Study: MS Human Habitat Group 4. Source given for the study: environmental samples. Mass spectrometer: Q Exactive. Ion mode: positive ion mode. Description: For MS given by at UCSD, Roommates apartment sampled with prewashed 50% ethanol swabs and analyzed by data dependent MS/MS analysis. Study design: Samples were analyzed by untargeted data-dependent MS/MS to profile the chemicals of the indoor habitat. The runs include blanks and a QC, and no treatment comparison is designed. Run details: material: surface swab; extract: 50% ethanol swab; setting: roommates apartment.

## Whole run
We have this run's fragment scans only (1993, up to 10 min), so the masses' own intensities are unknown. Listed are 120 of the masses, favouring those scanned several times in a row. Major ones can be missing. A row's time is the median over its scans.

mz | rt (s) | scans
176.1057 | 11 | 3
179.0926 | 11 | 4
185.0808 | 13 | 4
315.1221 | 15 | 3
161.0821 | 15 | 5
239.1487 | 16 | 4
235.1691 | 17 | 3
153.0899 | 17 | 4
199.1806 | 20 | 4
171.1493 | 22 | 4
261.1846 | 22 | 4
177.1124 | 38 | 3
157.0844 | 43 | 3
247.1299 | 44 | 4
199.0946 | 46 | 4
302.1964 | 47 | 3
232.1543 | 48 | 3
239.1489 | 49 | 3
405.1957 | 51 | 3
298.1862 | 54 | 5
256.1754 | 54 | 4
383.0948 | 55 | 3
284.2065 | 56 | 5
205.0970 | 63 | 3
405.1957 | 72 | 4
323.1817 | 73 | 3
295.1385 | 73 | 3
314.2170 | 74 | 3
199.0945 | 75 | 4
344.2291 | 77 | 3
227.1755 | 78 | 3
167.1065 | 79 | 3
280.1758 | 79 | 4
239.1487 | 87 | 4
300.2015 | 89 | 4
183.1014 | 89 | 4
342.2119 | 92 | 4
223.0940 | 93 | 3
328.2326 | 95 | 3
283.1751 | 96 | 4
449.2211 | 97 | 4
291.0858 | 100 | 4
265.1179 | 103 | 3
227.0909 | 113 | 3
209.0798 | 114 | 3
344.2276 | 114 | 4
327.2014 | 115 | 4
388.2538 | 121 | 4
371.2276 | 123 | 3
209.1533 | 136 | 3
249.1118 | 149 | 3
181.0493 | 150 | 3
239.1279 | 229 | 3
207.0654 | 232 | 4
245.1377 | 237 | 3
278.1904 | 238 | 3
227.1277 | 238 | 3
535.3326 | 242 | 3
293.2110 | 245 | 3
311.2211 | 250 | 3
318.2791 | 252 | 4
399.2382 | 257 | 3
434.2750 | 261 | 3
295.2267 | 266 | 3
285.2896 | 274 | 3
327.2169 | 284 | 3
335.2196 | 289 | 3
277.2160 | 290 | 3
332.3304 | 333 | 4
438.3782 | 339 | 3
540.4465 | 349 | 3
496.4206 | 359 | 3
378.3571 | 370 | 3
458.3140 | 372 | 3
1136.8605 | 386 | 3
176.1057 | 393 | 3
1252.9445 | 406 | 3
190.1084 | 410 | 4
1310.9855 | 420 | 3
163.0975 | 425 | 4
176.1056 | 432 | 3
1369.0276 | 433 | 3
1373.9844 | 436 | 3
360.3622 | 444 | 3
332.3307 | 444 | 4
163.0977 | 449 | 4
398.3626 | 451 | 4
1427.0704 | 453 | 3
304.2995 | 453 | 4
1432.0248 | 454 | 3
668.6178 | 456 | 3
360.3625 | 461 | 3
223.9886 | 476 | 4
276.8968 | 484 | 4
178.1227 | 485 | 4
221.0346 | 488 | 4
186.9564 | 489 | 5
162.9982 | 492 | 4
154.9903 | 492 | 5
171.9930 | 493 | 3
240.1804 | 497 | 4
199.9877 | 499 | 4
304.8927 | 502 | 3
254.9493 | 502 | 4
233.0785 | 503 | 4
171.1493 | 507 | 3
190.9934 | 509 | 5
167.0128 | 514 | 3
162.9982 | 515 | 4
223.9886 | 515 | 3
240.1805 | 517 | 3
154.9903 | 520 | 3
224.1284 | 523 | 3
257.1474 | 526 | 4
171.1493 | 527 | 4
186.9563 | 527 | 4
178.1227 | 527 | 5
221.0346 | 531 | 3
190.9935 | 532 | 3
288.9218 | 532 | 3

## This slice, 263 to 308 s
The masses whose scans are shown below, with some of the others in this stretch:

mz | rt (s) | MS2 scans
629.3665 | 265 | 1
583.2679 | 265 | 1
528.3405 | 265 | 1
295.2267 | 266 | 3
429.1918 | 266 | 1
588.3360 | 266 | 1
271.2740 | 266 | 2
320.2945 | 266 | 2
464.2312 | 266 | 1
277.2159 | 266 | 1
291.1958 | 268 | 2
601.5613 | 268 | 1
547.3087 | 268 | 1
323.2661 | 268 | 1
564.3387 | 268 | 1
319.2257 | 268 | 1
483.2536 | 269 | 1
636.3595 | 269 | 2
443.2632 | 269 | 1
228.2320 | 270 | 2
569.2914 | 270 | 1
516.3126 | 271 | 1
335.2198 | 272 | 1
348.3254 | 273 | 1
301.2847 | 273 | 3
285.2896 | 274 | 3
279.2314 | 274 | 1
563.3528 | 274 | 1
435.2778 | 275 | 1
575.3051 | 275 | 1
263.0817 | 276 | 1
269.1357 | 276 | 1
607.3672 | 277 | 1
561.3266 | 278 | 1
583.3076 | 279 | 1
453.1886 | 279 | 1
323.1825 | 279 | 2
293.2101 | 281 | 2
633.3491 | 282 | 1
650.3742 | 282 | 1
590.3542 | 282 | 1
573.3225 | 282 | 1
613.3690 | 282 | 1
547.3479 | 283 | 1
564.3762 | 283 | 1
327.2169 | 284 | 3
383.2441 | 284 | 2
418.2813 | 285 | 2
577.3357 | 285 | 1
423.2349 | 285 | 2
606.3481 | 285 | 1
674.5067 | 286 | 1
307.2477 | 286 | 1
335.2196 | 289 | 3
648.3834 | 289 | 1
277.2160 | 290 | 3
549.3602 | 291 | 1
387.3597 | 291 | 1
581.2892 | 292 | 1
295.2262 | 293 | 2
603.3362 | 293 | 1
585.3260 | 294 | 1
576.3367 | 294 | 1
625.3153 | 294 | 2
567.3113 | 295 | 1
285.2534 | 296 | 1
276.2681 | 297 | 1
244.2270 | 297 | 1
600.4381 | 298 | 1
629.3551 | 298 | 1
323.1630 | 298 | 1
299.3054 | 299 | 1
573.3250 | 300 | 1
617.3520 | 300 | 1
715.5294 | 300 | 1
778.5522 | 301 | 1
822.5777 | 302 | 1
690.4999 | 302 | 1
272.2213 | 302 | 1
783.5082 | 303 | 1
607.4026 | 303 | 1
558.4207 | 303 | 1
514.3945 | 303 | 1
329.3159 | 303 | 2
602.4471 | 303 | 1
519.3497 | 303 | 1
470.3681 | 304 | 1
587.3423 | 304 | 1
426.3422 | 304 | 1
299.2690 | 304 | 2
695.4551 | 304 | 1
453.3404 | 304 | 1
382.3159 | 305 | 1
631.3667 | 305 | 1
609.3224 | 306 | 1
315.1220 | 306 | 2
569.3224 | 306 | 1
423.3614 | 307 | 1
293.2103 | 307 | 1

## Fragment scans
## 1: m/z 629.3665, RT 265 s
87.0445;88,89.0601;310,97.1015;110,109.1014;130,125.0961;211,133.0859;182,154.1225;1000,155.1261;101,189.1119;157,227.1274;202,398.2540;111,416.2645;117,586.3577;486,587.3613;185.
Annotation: Likely formula C31H52N2O11 ([M+H]+, ion C31H53N2O11+). Estimated probability 0.79.
Fragment ions:
  87.0445 C4H7O2+
  89.0601 C4H9O2+
  97.1015 C7H13+
  109.1014 C8H13+
  125.0961 C8H13O+
  154.1225 C9H16NO+
  189.1119 C9H17O4+
  227.1274 C12H19O4+
  398.2540 C21H36NO6+
  416.2645 C21H38NO7+
  586.3577 C30H52NO10+ (loss of HNCO)

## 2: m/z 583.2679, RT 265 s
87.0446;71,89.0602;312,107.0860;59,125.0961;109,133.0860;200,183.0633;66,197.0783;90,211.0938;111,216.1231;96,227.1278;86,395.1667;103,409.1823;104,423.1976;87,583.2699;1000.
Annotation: Best ion formula, uncertain: C27H44NaO12+.
Fragment ions:
  87.0446 C4H7O2+
  89.0602 C4H9O2+
  107.0860 C8H11+
  125.0961 C8H13O+
  183.0633 C7H12NaO4+
  197.0783 C8H14NaO4+
  211.0938 C9H16NaO4+
  227.1278 C12H19O4+
  395.1667 C18H28NaO8+
  409.1823 C19H30NaO8+
  423.1976 C20H32NaO8+
  583.2699 C27H44NaO12+ (precursor)

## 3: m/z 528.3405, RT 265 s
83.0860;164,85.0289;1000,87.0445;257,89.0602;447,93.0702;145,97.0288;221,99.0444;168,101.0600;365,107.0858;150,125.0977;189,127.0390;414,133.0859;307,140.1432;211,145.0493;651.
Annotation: Best ion formula, uncertain: C24H50NO11+. This scan alone may not settle the call. Estimated probability 0.81.
Fragment ions:
  83.0860 C6H11+
  85.0289 C4H5O2+
  87.0445 C4H7O2+
  89.0602 C4H9O2+
  93.0702 C7H9+
  97.0288 C5H5O2+
  99.0444 C5H7O2+
  101.0600 C5H9O2+
  107.0858 C8H11+
  127.0390 C6H7O3+
  145.0493 C6H9O4+

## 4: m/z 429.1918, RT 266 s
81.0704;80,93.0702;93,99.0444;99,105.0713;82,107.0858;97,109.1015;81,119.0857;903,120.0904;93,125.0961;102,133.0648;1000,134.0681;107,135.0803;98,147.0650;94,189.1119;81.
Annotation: Composition C24H29O7+; not identified further. Estimated probability 0.93.
Fragment ions:
  81.0704 C6H9+
  93.0702 C7H9+
  99.0444 C5H7O2+
  107.0858 C8H11+
  109.1015 C8H13+
  119.0857 C9H11+
  125.0961 C8H13O+
  133.0648 C9H9O+
  135.0803 C9H11O+
  147.0650 C6H11O4+
  189.1119 C9H17O4+

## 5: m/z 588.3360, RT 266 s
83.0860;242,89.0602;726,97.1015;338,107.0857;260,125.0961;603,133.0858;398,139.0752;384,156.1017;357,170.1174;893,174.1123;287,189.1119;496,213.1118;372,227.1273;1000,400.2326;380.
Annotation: Best ion formula, uncertain: C29H50NO11+. Estimated probability 0.59.
Fragment ions:
  83.0860 C6H11+
  89.0602 C4H9O2+
  97.1015 C7H13+
  107.0857 C8H11+
  125.0961 C8H13O+
  139.0752 C8H11O2+
  156.1017 C8H14NO2+
  170.1174 C9H16NO2+
  174.1123 C8H16NO3+
  189.1119 C9H17O4+
  213.1118 C11H17O4+
  227.1273 C12H19O4+
  400.2326 C20H34NO7+

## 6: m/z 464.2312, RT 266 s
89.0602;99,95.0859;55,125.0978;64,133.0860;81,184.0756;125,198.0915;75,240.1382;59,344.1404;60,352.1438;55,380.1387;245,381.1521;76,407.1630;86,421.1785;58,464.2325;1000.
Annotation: Fragments with one fitting formula: 95.0859 C7H11+, 89.0602 C4H9O2+. Often a marker: 89.0602 (polyethylene glycol unit); isomers are possible.

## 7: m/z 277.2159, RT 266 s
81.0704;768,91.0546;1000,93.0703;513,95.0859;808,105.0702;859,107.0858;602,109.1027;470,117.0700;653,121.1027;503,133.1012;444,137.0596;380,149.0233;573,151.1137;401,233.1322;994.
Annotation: Fragments with one fitting formula: 117.0700 C9H9+, 107.0858 C8H11+, 105.0702 C8H9+, 95.0859 C7H11+, 93.0703 C7H9+, 91.0546 C7H7+, 81.0704 C6H9+. Often a marker: 91.0546 (benzyl or tropylium); isomers are possible.

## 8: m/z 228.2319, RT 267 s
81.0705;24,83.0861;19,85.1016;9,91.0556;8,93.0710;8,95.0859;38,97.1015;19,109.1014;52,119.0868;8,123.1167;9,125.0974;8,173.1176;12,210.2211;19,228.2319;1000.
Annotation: Composition C14H30NO+; not identified further. Possibly formed in the source. Estimated probability 0.99.
Fragment ions:
  81.0705 C6H9+
  83.0861 C6H11+
  85.1016 C6H13+
  95.0859 C7H11+
  97.1015 C7H13+
  109.1014 C8H13+
  123.1167 C9H15+
  210.2211 C14H28N+ (loss of H2O)
  228.2319 C14H30NO+ (precursor)

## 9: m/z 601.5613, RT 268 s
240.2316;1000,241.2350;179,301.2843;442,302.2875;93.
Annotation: Best ion formula, uncertain: C34H73N4O4+. Estimated probability 0.87.
Fragment ions:
  240.2316 C15H30NO+
  301.2843 C17H37N2O2+

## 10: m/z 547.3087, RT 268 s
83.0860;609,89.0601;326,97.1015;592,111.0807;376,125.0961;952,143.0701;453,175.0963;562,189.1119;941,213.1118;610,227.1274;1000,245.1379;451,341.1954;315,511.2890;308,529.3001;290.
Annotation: Best ion formula, uncertain: C27H47O11+.
Fragment ions:
  83.0860 C6H11+
  89.0601 C4H9O2+
  97.1015 C7H13+
  111.0807 C7H11O+
  125.0961 C8H13O+
  143.0701 C7H11O3+
  175.0963 C8H15O4+
  189.1119 C9H17O4+
  213.1118 C11H17O4+
  227.1274 C12H19O4+
  245.1379 C12H21O5+
  341.1954 C18H29O6+
  511.2890 C27H43O9+ (loss of 2 H2O)
  529.3001 C27H45O10+ (loss of H2O)

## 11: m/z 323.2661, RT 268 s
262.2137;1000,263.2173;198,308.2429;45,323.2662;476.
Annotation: [M+Na]+ of C17H36N2O2; probably lauramidopropyl dimethylamine oxide, CCCCCCCCCCCC(=O)NCCC[N+](C)(C)[O-] or a near isomer. This ion alone may not settle the call. Estimated probability 0.71.
Fragment ions:
  262.2137 C15H29NNaO+ (loss of C2H7NO)
  323.2662 C17H36N2NaO2+ (precursor)

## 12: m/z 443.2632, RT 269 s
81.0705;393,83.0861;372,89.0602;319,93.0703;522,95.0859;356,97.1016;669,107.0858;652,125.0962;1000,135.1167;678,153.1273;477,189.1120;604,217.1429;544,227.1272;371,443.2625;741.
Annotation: Composition C23H39O8+; not identified further. Possibly formed in the source. Estimated probability 0.99.
Fragment ions:
  81.0705 C6H9+
  83.0861 C6H11+
  89.0602 C4H9O2+
  93.0703 C7H9+
  95.0859 C7H11+
  97.1016 C7H13+
  107.0858 C8H11+
  125.0962 C8H13O+
  135.1167 C10H15+
  153.1273 C10H17O+
  189.1120 C9H17O4+
  217.1429 C11H21O4+
  227.1272 C12H19O4+
  443.2625 C23H39O8+ (precursor)

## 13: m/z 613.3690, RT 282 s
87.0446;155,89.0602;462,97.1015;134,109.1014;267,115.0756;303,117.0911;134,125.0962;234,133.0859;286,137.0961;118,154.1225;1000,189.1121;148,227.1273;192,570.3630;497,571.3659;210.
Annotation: Likely formula C31H52N2O10 ([M+H]+, ion C31H53N2O10+). Estimated probability 0.76.
Fragment ions:
  87.0446 C4H7O2+
  89.0602 C4H9O2+
  97.1015 C7H13+
  109.1014 C8H13+
  115.0756 C6H11O2+
  117.0911 C6H13O2+
  125.0962 C8H13O+
  137.0961 C9H13O+
  154.1225 C9H16NO+
  189.1121 C9H17O4+
  227.1273 C12H19O4+
  570.3630 C30H52NO9+ (loss of HNCO)

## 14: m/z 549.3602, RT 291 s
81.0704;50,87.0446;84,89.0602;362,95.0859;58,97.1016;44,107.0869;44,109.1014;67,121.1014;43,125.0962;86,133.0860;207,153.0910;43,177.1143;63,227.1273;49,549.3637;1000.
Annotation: [M+Na]+ of C26H54O10; best candidate, uncertain: CCCCCCCCOCCOCCOCCOCCOCCOCCOCCOCCOCCO. This ion alone may not settle the call. Estimated probability 0.57.
Fragment ions:
  81.0704 C6H9+
  87.0446 C4H7O2+
  89.0602 C4H9O2+
  95.0859 C7H11+
  97.1016 C7H13+
  109.1014 C8H13+
  121.1014 C9H13+
  125.0962 C8H13O+
  153.0910 C9H13O2+
  227.1273 C12H19O4+
  549.3637 C26H54NaO10+ (precursor)

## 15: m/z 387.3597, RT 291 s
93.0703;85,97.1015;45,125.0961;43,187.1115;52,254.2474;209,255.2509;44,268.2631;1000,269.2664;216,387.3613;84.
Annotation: Tentatively CCCCCCCCCCCCCC(=O)NCCC[N+](C)(C)CC(O)CO or a related isomer (C22H47N2O3, [M]+). Estimated probability 0.68.
Fragment ions:
  93.0703 C7H9+
  97.1015 C7H13+
  125.0961 C8H13O+
  254.2474 C16H32NO+
  268.2631 C17H34NO+
  387.3613 C22H47N2O3+ (precursor)

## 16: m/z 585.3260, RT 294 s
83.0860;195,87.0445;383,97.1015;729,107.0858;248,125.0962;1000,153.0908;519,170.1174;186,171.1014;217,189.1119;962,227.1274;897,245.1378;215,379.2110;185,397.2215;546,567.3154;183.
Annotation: Best ion formula, uncertain: C30H49O11+.
Fragment ions:
  83.0860 C6H11+
  87.0445 C4H7O2+
  97.1015 C7H13+
  107.0858 C8H11+
  125.0962 C8H13O+
  153.0908 C9H13O2+
  171.1014 C9H15O3+
  189.1119 C9H17O4+
  227.1274 C12H19O4+
  245.1378 C12H21O5+
  379.2110 C21H31O6+
  397.2215 C21H33O7+
  567.3154 C30H47O10+ (loss of H2O)

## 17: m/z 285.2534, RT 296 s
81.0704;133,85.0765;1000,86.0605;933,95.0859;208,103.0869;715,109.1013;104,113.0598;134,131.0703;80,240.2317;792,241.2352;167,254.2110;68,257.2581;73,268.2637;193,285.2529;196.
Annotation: Likely formula C16H32N2O2 ([M+H]+, ion C16H33N2O2+). Estimated probability 0.87.
Fragment ions:
  81.0704 C6H9+
  85.0765 C4H9N2+
  86.0605 C4H8NO+
  95.0859 C7H11+
  103.0869 C4H11N2O+
  109.1013 C8H13+
  113.0598 C6H9O2+
  240.2317 C15H30NO+ (loss of CH3NO)
  254.2110 C15H28NO2+ (loss of CH5N)
  257.2581 C15H33N2O+ (loss of CO)
  285.2529 C16H33N2O2+ (precursor)
Chance of each structure for C16H32N2O2 [M+H]+:
  0.16 N-(4-amino-4-oxobutyl)dodecanamide, CCCCCCCCCCCC(=O)NCCCC(N)=O
  0.04 CCCCCCCCCCCC(=O)NCCCNC=O (in silico)
  0.80 none of these

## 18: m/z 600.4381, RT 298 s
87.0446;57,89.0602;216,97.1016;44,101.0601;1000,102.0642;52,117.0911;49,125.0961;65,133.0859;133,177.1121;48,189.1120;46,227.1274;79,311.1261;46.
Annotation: Fragments with one fitting formula: 101.0601 C5H9O2+, 89.0602 C4H9O2+, 87.0446 C4H7O2+. Often a marker: 89.0602 (polyethylene glycol unit); isomers are possible.

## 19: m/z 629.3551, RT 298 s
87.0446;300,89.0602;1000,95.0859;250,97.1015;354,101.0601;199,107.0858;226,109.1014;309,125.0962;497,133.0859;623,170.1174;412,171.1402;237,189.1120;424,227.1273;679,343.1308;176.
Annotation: Fragments with one fitting formula: 125.0962 C8H13O+, 109.1014 C8H13+, 107.0858 C8H11+, 101.0601 C5H9O2+, 97.1015 C7H13+, 95.0859 C7H11+, 89.0602 C4H9O2+, 87.0446 C4H7O2+. Often a marker: 89.0602 (polyethylene glycol unit); isomers are possible.

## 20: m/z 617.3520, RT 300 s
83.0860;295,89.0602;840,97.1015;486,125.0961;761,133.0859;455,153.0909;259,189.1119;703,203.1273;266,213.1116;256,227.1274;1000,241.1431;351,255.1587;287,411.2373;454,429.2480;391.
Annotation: Best ion formula, uncertain: C31H53O12+.
Fragment ions:
  83.0860 C6H11+
  89.0602 C4H9O2+
  97.1015 C7H13+
  125.0961 C8H13O+
  153.0909 C9H13O2+
  189.1119 C9H17O4+
  203.1273 C10H19O4+
  213.1116 C11H17O4+
  227.1274 C12H19O4+
  241.1431 C13H21O4+
  255.1587 C14H23O4+
  411.2373 C22H35O7+
  429.2480 C22H37O8+

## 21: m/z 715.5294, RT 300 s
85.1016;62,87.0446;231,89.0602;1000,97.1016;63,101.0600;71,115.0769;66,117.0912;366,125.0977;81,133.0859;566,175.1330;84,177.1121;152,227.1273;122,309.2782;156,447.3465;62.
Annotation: Fragments with one fitting formula: 117.0912 C6H13O2+, 101.0600 C5H9O2+, 97.1016 C7H13+, 89.0602 C4H9O2+, 87.0446 C4H7O2+, 85.1016 C6H13+. Often a marker: 89.0602 (polyethylene glycol unit); isomers are possible.

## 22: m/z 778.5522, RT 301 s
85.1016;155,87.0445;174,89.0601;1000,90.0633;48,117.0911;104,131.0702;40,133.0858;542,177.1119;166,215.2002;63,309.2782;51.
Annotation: Tentatively CCCCCCCCCOCCOCCOCCOCCOCCOCCOCCOCCOCCOCCOCCOCCOCCOCCO or a related isomer (C37H76O15, [M+NH4]+). Estimated probability 0.51.
Fragment ions:
  85.1016 C6H13+
  87.0445 C4H7O2+
  89.0601 C4H9O2+
  117.0911 C6H13O2+
  131.0702 C6H11O3+
  215.2002 C13H27O2+
  309.2782 C20H37O2+
Chance of each structure for C37H76O15 [M+NH4]+:
  0.38 CCCCCCCCCOCCOCCOCCOCCOCCOCCOCCOCCOCCOCCOCCOCCOCCOCCO
  0.62 none of these

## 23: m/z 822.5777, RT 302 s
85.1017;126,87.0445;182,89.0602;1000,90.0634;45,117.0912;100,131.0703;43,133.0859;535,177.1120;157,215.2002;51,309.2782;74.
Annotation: Tentatively CCCCCCCCCOCCOCCOCCOCCOCCOCCOCCOCCOCCOCCOCCOCCOCCOCCOCCO or a related isomer (C39H80O16, [M+NH4]+). Estimated probability 0.50. Likely class: Organooxygen compounds.
Fragment ions:
  85.1017 C6H13+
  87.0445 C4H7O2+
  89.0602 C4H9O2+
  117.0912 C6H13O2+
  131.0703 C6H11O3+
  215.2002 C13H27O2+
  309.2782 C20H37O2+
Chance of each structure for C39H80O16 [M+NH4]+:
  0.34 CCCCCCCCCOCCOCCOCCOCCOCCOCCOCCOCCOCCOCCOCCOCCOCCOCCOCCO
  0.03 CCCCCCC(C)COCCOCCOCCOCCOCCOCCOCCOCCOCCOCCOCCOCCOCCOCCOCCO (in silico)
  0.63 none of these

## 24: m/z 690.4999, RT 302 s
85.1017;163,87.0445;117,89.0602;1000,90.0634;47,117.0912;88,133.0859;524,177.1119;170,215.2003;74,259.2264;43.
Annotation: [M+NH4]+ of C33H68O13; best candidate, uncertain: CCCCCCCCCOCCOCCOCCOCCOCCOCCOCCOCCOCCOCCOCCOCCO. Estimated probability 0.52. Likely class: Organooxygen compounds.
Fragment ions:
  85.1017 C6H13+
  87.0445 C4H7O2+
  89.0602 C4H9O2+
  117.0912 C6H13O2+
  215.2003 C13H27O2+
  259.2264 C15H31O3+
Chance of each structure for C33H68O13 [M+NH4]+:
  0.52 CCCCCCCCCOCCOCCOCCOCCOCCOCCOCCOCCOCCOCCOCCOCCO
  0.48 none of these

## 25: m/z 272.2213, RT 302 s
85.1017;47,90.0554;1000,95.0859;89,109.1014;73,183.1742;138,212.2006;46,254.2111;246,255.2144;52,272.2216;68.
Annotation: [M+H]+ of C15H29NO3; probably 2-(dodecanoylamino)propanoic acid, CCCCCCCCCCCC(=O)NC(C)C(=O)O or a near isomer. Estimated probability 0.81. Likely class: Carboxylic acids and derivatives.
Fragment ions:
  85.1017 C6H13+
  90.0554 C3H8NO2+
  95.0859 C7H11+
  109.1014 C8H13+
  183.1742 C12H23O+ (loss of C3H7NO2)
  212.2006 C13H26NO+ (loss of C2H4O2)
  254.2111 C15H28NO2+ (loss of H2O)
  272.2216 C15H30NO3+ (precursor)
Chance of each structure for C15H29NO3 [M+H]+:
  0.40 2-(dodecanoylamino)propanoic acid, CCCCCCCCCCCC(=O)NC(C)C(=O)O
  0.17 N-Dodecanoyl-N-methylglycine, CCCCCCCCCCCC(=O)N(C)CC(=O)O
  0.43 none of these

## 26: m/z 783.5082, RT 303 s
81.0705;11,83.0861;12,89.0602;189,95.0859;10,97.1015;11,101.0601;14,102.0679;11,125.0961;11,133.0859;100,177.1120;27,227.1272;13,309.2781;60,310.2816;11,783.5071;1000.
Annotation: Comes out with scan 22, and the two masses fit one molecule, C37H76O15, as [M+NH4]+ there and [M+Na]+ here. Without that clue: Fragments with one fitting formula: 101.0601 C5H9O2+, 97.1015 C7H13+, 95.0859 C7H11+, 89.0602 C4H9O2+, 83.0861 C6H11+, 81.0705 C6H9+. Often a marker: 89.0602 (polyethylene glycol unit); isomers are possible.

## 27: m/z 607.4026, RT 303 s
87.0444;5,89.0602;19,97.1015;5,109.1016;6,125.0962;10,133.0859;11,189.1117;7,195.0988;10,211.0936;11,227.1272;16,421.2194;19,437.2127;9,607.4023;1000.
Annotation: Likely formula C29H60O11 ([M+Na]+, ion C29H60NaO11+). This ion alone may not settle the call. Estimated probability 0.89.
Fragment ions:
  87.0444 C4H7O2+
  89.0602 C4H9O2+
  97.1015 C7H13+
  109.1016 C8H13+
  125.0962 C8H13O+
  189.1117 C9H17O4+
  227.1272 C12H19O4+
  607.4023 C29H60NaO11+ (precursor)

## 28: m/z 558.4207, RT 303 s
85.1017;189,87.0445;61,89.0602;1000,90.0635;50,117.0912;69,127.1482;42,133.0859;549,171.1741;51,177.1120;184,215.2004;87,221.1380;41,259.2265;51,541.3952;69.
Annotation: [M+NH4]+ of C27H56O10; best candidate, uncertain: CCCCCCCCCOCCOCCOCCOCCOCCOCCOCCOCCOCCO. Estimated probability 0.69.
Fragment ions:
  85.1017 C6H13+
  87.0445 C4H7O2+
  89.0602 C4H9O2+
  117.0912 C6H13O2+
  127.1482 C9H19+
  171.1741 C11H23O+
  215.2004 C13H27O2+
  221.1380 C10H21O5+
  259.2265 C15H31O3+
  541.3952 C27H57O10+ (loss of NH3)
Chance of each structure for C27H56O10 [M+NH4]+:
  0.69 CCCCCCCCCOCCOCCOCCOCCOCCOCCOCCOCCOCCO
  0.31 none of these

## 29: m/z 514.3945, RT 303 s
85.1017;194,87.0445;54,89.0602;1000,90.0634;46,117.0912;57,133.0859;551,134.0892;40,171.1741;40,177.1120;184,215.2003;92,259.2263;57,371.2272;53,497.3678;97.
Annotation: [M+NH4]+ of C25H52O9; best candidate, uncertain: CCCCCCCCCOCCOCCOCCOCCOCCOCCOCCOCCO. Estimated probability 0.65.
Fragment ions:
  85.1017 C6H13+
  87.0445 C4H7O2+
  89.0602 C4H9O2+
  117.0912 C6H13O2+
  171.1741 C11H23O+
  215.2003 C13H27O2+
  259.2263 C15H31O3+
  371.2272 C16H35O9+
  497.3678 C25H53O9+ (loss of NH3)
Chance of each structure for C25H52O9 [M+NH4]+:
  0.65 CCCCCCCCCOCCOCCOCCOCCOCCOCCOCCOCCO
  0.35 none of these

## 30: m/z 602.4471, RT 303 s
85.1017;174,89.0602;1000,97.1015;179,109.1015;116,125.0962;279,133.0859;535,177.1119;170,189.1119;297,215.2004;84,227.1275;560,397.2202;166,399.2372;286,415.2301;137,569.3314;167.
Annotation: Appears at about the same time as scan 27, and together they fit one molecule, C29H60O11, as [M+Na]+ there and [M+NH4]+ here. So this ion is probably C29H64NO11+.
Fragment ions:
  85.1017 C6H13+
  89.0602 C4H9O2+
  97.1015 C7H13+
  109.1015 C8H13+
  125.0962 C8H13O+
  189.1119 C9H17O4+
  215.2004 C13H27O2+
  227.1275 C12H19O4+
Chance of each structure for C29H60O11 [M+NH4]+:
  0.38 CCCCCCCCCOCCOCCOCCOCCOCCOCCOCCOCCOCCOCCO
  0.62 none of these

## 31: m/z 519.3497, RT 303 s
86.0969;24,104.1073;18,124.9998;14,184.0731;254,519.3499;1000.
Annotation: Elutes with scan 29, and together they fit one molecule, C25H52O9, as [M+NH4]+ there and [M+Na]+ here. Without that clue: Fragments with one fitting formula: 104.1073 C5H14NO+, 86.0969 C5H12N+.

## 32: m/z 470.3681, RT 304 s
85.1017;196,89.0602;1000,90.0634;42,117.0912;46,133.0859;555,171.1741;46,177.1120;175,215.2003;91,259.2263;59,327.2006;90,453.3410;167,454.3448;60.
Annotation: [M+NH4]+ of C23H48O8; best candidate, uncertain: CCCCCCCCCOCCOCCOCCOCCOCCOCCOCCO. Estimated probability 0.62. Likely class: Organooxygen compounds.
Fragment ions:
  85.1017 C6H13+
  89.0602 C4H9O2+
  117.0912 C6H13O2+
  171.1741 C11H23O+
  215.2003 C13H27O2+
  327.2006 C14H31O8+
  453.3410 C23H49O8+ (loss of NH3)
Chance of each structure for C23H48O8 [M+NH4]+:
  0.62 CCCCCCCCCOCCOCCOCCOCCOCCOCCOCCO
  0.38 none of these

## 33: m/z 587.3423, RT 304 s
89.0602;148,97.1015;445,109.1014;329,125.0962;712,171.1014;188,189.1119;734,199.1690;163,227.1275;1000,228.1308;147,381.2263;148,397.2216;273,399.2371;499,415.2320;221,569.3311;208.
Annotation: Best ion formula, uncertain: C30H51O11+.
Fragment ions:
  89.0602 C4H9O2+
  97.1015 C7H13+
  109.1014 C8H13+
  125.0962 C8H13O+
  171.1014 C9H15O3+
  189.1119 C9H17O4+
  199.1690 C12H23O2+
  227.1275 C12H19O4+
  381.2263 C21H33O6+
  397.2216 C21H33O7+
  399.2371 C21H35O7+
  415.2320 C21H35O8+
  569.3311 C30H49O10+ (loss of H2O)

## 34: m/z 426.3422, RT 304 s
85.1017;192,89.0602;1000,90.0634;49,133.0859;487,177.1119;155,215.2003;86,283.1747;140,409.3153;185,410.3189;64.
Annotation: [M+NH4]+ of C21H44O7; best candidate, uncertain: CCCCCCCCCOCCOCCOCCOCCOCCOCCO. Estimated probability 0.66.
Fragment ions:
  85.1017 C6H13+
  89.0602 C4H9O2+
  215.2003 C13H27O2+
  283.1747 C12H27O7+
  409.3153 C21H45O7+ (loss of NH3)
Chance of each structure for C21H44O7 [M+NH4]+:
  0.66 CCCCCCCCCOCCOCCOCCOCCOCCOCCO
  0.34 none of these

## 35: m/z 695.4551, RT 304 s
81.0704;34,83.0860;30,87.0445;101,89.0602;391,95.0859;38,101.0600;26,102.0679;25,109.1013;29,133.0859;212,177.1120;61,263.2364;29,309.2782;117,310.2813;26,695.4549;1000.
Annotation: Elutes with scan 24, and the two masses fit one molecule, C33H68O13, as [M+NH4]+ there and [M+Na]+ here. That would make the ion C33H68NaO13+.
Fragment ions:
  81.0704 C6H9+
  83.0860 C6H11+
  87.0445 C4H7O2+
  89.0602 C4H9O2+
  95.0859 C7H11+
  101.0600 C5H9O2+
  109.1013 C8H13+
  263.2364 C18H31O+
  695.4549 C33H68NaO13+ (precursor)

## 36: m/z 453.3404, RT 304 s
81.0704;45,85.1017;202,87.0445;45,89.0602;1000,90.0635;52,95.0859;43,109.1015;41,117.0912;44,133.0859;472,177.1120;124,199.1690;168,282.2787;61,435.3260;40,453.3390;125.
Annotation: Appears at about the same time as scan 32, and together they fit one molecule, C23H48O8, as [M+NH4]+ there and [M+H]+ here. The ion is then C23H49O8+.
Fragment ions:
  81.0704 C6H9+
  85.1017 C6H13+
  87.0445 C4H7O2+
  89.0602 C4H9O2+
  95.0859 C7H11+
  109.1015 C8H13+
  117.0912 C6H13O2+
  199.1690 C12H23O2+
  453.3390 C23H49O8+ (precursor)
Chance of each structure for C23H48O8 [M+H]+:
  0.37 CCCCCCCCCOCCOCCOCCOCCOCCOCCOCCO
  0.63 none of these

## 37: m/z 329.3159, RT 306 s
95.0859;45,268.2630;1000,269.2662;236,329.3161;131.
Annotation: Tentatively N,N-dimethyl-3-(tetradecanoylamino)propan-1-amine oxide, CCCCCCCCCCCCCC(=O)NCCC[N+](C)(C)[O-] or a related isomer (C19H40N2O2, [M+H]+). Estimated probability 0.61.
Fragment ions:
  95.0859 C7H11+
  268.2630 C17H34NO+ (loss of C2H7NO)
  329.3161 C19H41N2O2+ (precursor)

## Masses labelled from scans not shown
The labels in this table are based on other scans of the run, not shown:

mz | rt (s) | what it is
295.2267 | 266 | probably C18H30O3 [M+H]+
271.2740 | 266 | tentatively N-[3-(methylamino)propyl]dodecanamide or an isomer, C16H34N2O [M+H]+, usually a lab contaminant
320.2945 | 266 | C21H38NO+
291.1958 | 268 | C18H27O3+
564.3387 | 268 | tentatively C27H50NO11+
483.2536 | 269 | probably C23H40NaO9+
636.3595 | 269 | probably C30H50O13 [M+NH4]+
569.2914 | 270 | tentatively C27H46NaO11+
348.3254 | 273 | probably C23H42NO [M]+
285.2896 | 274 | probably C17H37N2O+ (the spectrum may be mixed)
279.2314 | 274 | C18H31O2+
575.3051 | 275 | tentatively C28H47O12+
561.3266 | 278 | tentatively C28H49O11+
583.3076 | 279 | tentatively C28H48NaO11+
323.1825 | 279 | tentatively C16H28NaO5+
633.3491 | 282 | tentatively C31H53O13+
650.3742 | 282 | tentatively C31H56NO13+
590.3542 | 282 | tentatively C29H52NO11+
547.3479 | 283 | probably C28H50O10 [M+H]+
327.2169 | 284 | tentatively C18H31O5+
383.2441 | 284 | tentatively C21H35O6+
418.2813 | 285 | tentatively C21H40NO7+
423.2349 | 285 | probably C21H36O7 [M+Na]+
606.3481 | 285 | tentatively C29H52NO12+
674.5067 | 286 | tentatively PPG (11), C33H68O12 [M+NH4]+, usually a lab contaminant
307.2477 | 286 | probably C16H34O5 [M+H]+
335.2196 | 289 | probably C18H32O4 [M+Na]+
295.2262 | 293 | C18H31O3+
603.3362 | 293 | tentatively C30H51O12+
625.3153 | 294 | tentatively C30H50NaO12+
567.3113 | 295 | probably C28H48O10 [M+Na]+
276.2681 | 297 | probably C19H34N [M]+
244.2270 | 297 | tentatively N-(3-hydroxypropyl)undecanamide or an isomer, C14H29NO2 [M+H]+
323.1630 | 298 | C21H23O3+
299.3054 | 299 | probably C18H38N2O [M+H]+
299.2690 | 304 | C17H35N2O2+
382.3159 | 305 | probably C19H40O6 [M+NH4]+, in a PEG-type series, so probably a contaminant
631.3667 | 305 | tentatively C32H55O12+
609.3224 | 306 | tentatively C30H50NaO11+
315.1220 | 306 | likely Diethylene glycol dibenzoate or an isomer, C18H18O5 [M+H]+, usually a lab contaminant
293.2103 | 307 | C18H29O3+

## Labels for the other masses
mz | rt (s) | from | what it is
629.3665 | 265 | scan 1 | probably C31H52N2O11 [M+H]+
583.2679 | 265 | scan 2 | tentatively C27H44NaO12+
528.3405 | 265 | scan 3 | tentatively C24H50NO11+
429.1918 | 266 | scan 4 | C24H29O7+
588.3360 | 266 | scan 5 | tentatively C29H50NO11+
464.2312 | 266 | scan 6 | unassigned
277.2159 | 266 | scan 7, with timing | probably [M+H-H2O]+ of the molecule that gives 295.2267 (C18H30O3)
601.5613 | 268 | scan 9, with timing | probably [2M+H]+ of the molecule that gives 323.2661 (likely lauramidopropyl dimethylamine oxide or an isomer), usually a lab contaminant
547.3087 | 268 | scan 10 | tentatively C27H47O11+
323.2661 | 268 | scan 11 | likely lauramidopropyl dimethylamine oxide or an isomer, C17H36N2O2 [M+Na]+, usually a lab contaminant
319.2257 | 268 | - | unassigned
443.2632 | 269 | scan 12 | C23H39O8+
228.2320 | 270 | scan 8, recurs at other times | C14H30NO+ (perhaps background, or a peak's tail)
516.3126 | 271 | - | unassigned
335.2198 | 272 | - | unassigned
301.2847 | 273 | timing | probably [M+H]+ of the molecule that gives 323.2661 (likely lauramidopropyl dimethylamine oxide or an isomer), usually a lab contaminant
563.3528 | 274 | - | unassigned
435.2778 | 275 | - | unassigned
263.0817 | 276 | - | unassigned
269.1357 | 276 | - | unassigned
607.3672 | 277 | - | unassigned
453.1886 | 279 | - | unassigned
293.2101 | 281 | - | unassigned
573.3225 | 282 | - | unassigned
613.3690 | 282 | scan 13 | probably C31H52N2O10 [M+H]+
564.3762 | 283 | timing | probably [M+NH4]+ of the molecule that gives 547.3479 (C28H50O10)
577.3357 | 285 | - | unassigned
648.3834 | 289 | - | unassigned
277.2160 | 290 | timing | probably [M+H-2H2O]+ of the molecule that gives 335.2196 (C18H32O4)
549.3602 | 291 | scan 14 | tentatively CCCCCCCCOCCOCCOCCOCCOCCOCCOCCOCCOCCO, C26H54O10 [M+Na]+, usually a lab contaminant
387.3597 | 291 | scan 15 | tentatively CCCCCCCCCCCCCC(=O)NCCC[N+](C)(C)CC(O)CO or an isomer, C22H47N2O3 [M]+, usually a lab contaminant
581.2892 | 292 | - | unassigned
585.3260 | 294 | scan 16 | tentatively C30H49O11+
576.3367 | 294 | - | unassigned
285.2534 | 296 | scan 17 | probably C16H32N2O2 [M+H]+
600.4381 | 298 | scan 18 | unassigned
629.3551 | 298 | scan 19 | unassigned
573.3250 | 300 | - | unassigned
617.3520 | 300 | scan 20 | tentatively C31H53O12+
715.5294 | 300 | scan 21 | unassigned
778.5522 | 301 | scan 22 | tentatively CCCCCCCCCOCCOCCOCCOCCOCCOCCOCCOCCOCCOCCOCCOCCOCCOCCO or an isomer, C37H76O15 [M+NH4]+, usually a lab contaminant
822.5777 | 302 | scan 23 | tentatively CCCCCCCCCOCCOCCOCCOCCOCCOCCOCCOCCOCCOCCOCCOCCOCCOCCOCCO or an isomer, C39H80O16 [M+NH4]+, usually a lab contaminant
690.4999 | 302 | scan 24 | tentatively CCCCCCCCCOCCOCCOCCOCCOCCOCCOCCOCCOCCOCCOCCOCCO, C33H68O13 [M+NH4]+, usually a lab contaminant
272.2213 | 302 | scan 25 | likely 2-(dodecanoylamino)propanoic acid or an isomer, C15H29NO3 [M+H]+
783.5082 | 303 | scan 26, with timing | probably [M+Na]+ of the molecule that gives 778.5522 (C37H76O15), usually a lab contaminant
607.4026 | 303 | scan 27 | probably C29H60O11 [M+Na]+
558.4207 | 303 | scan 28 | tentatively CCCCCCCCCOCCOCCOCCOCCOCCOCCOCCOCCOCCO, C27H56O10 [M+NH4]+, usually a lab contaminant
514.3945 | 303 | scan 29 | tentatively CCCCCCCCCOCCOCCOCCOCCOCCOCCOCCOCCO, C25H52O9 [M+NH4]+, usually a lab contaminant
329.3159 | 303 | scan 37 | tentatively N,N-dimethyl-3-(tetradecanoylamino)propan-1-amine oxide or an isomer, C19H40N2O2 [M+H]+, usually a lab contaminant
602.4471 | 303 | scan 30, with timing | probably [M+NH4]+ of the molecule that gives 607.4026 (C29H60O11)
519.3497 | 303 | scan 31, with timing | probably [M+Na]+ of the molecule that gives 514.3945 (tentatively CCCCCCCCCOCCOCCOCCOCCOCCOCCOCCOCCO), usually a lab contaminant
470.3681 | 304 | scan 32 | tentatively CCCCCCCCCOCCOCCOCCOCCOCCOCCOCCO, C23H48O8 [M+NH4]+, usually a lab contaminant
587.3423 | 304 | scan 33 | tentatively C30H51O11+
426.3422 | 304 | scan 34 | tentatively CCCCCCCCCOCCOCCOCCOCCOCCOCCO, C21H44O7 [M+NH4]+, usually a lab contaminant
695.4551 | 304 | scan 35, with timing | probably [M+Na]+ of the molecule that gives 690.4999 (C33H68O13), usually a lab contaminant
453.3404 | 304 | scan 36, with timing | probably [M+H]+ of the molecule that gives 470.3681 (tentatively CCCCCCCCCOCCOCCOCCOCCOCCOCCOCCO), usually a lab contaminant
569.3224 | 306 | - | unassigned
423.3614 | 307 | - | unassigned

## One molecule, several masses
- At 266 s, 2 masses probably come from one molecule, C18H30O3: 295.2267 [M+H]+ and 277.2159 [M+H-H2O]+.
- At 268 s, 3 masses probably come from one molecule, likely lauramidopropyl dimethylamine oxide or an isomer (C17H36N2O2), usually a lab contaminant: 323.2661 [M+Na]+, 301.2847 [M+H]+ and 601.5613 [2M+H]+.
- At 283 s, 2 masses probably come from one molecule, C28H50O10: 547.3479 [M+H]+ and 564.3762 [M+NH4]+.
- At 289 s, 2 masses probably come from one molecule, C18H32O4: 335.2196 [M+Na]+ and 277.2160 [M+H-2H2O]+.
- At 301 s, 2 masses probably come from one molecule, tentatively CCCCCCCCCOCCOCCOCCOCCOCCOCCOCCOCCOCCOCCOCCOCCOCCOCCO or an isomer (C37H76O15), usually a lab contaminant: 778.5522 [M+NH4]+ and 783.5082 [M+Na]+.
- At 302 s, 2 masses probably come from one molecule, tentatively CCCCCCCCCOCCOCCOCCOCCOCCOCCOCCOCCOCCOCCOCCOCCO (C33H68O13), usually a lab contaminant: 690.4999 [M+NH4]+ and 695.4551 [M+Na]+.
- At 303 s, 2 masses probably come from one molecule, C29H60O11: 607.4026 [M+Na]+ and 602.4471 [M+NH4]+.
- At 303 s, 2 masses probably come from one molecule, tentatively CCCCCCCCCOCCOCCOCCOCCOCCOCCOCCOCCO (C25H52O9), usually a lab contaminant: 514.3945 [M+NH4]+ and 519.3497 [M+Na]+.
- At 304 s, 2 masses probably come from one molecule, tentatively CCCCCCCCCOCCOCCOCCOCCOCCOCCOCCO (C23H48O8), usually a lab contaminant: 470.3681 [M+NH4]+ and 453.3404 [M+H]+.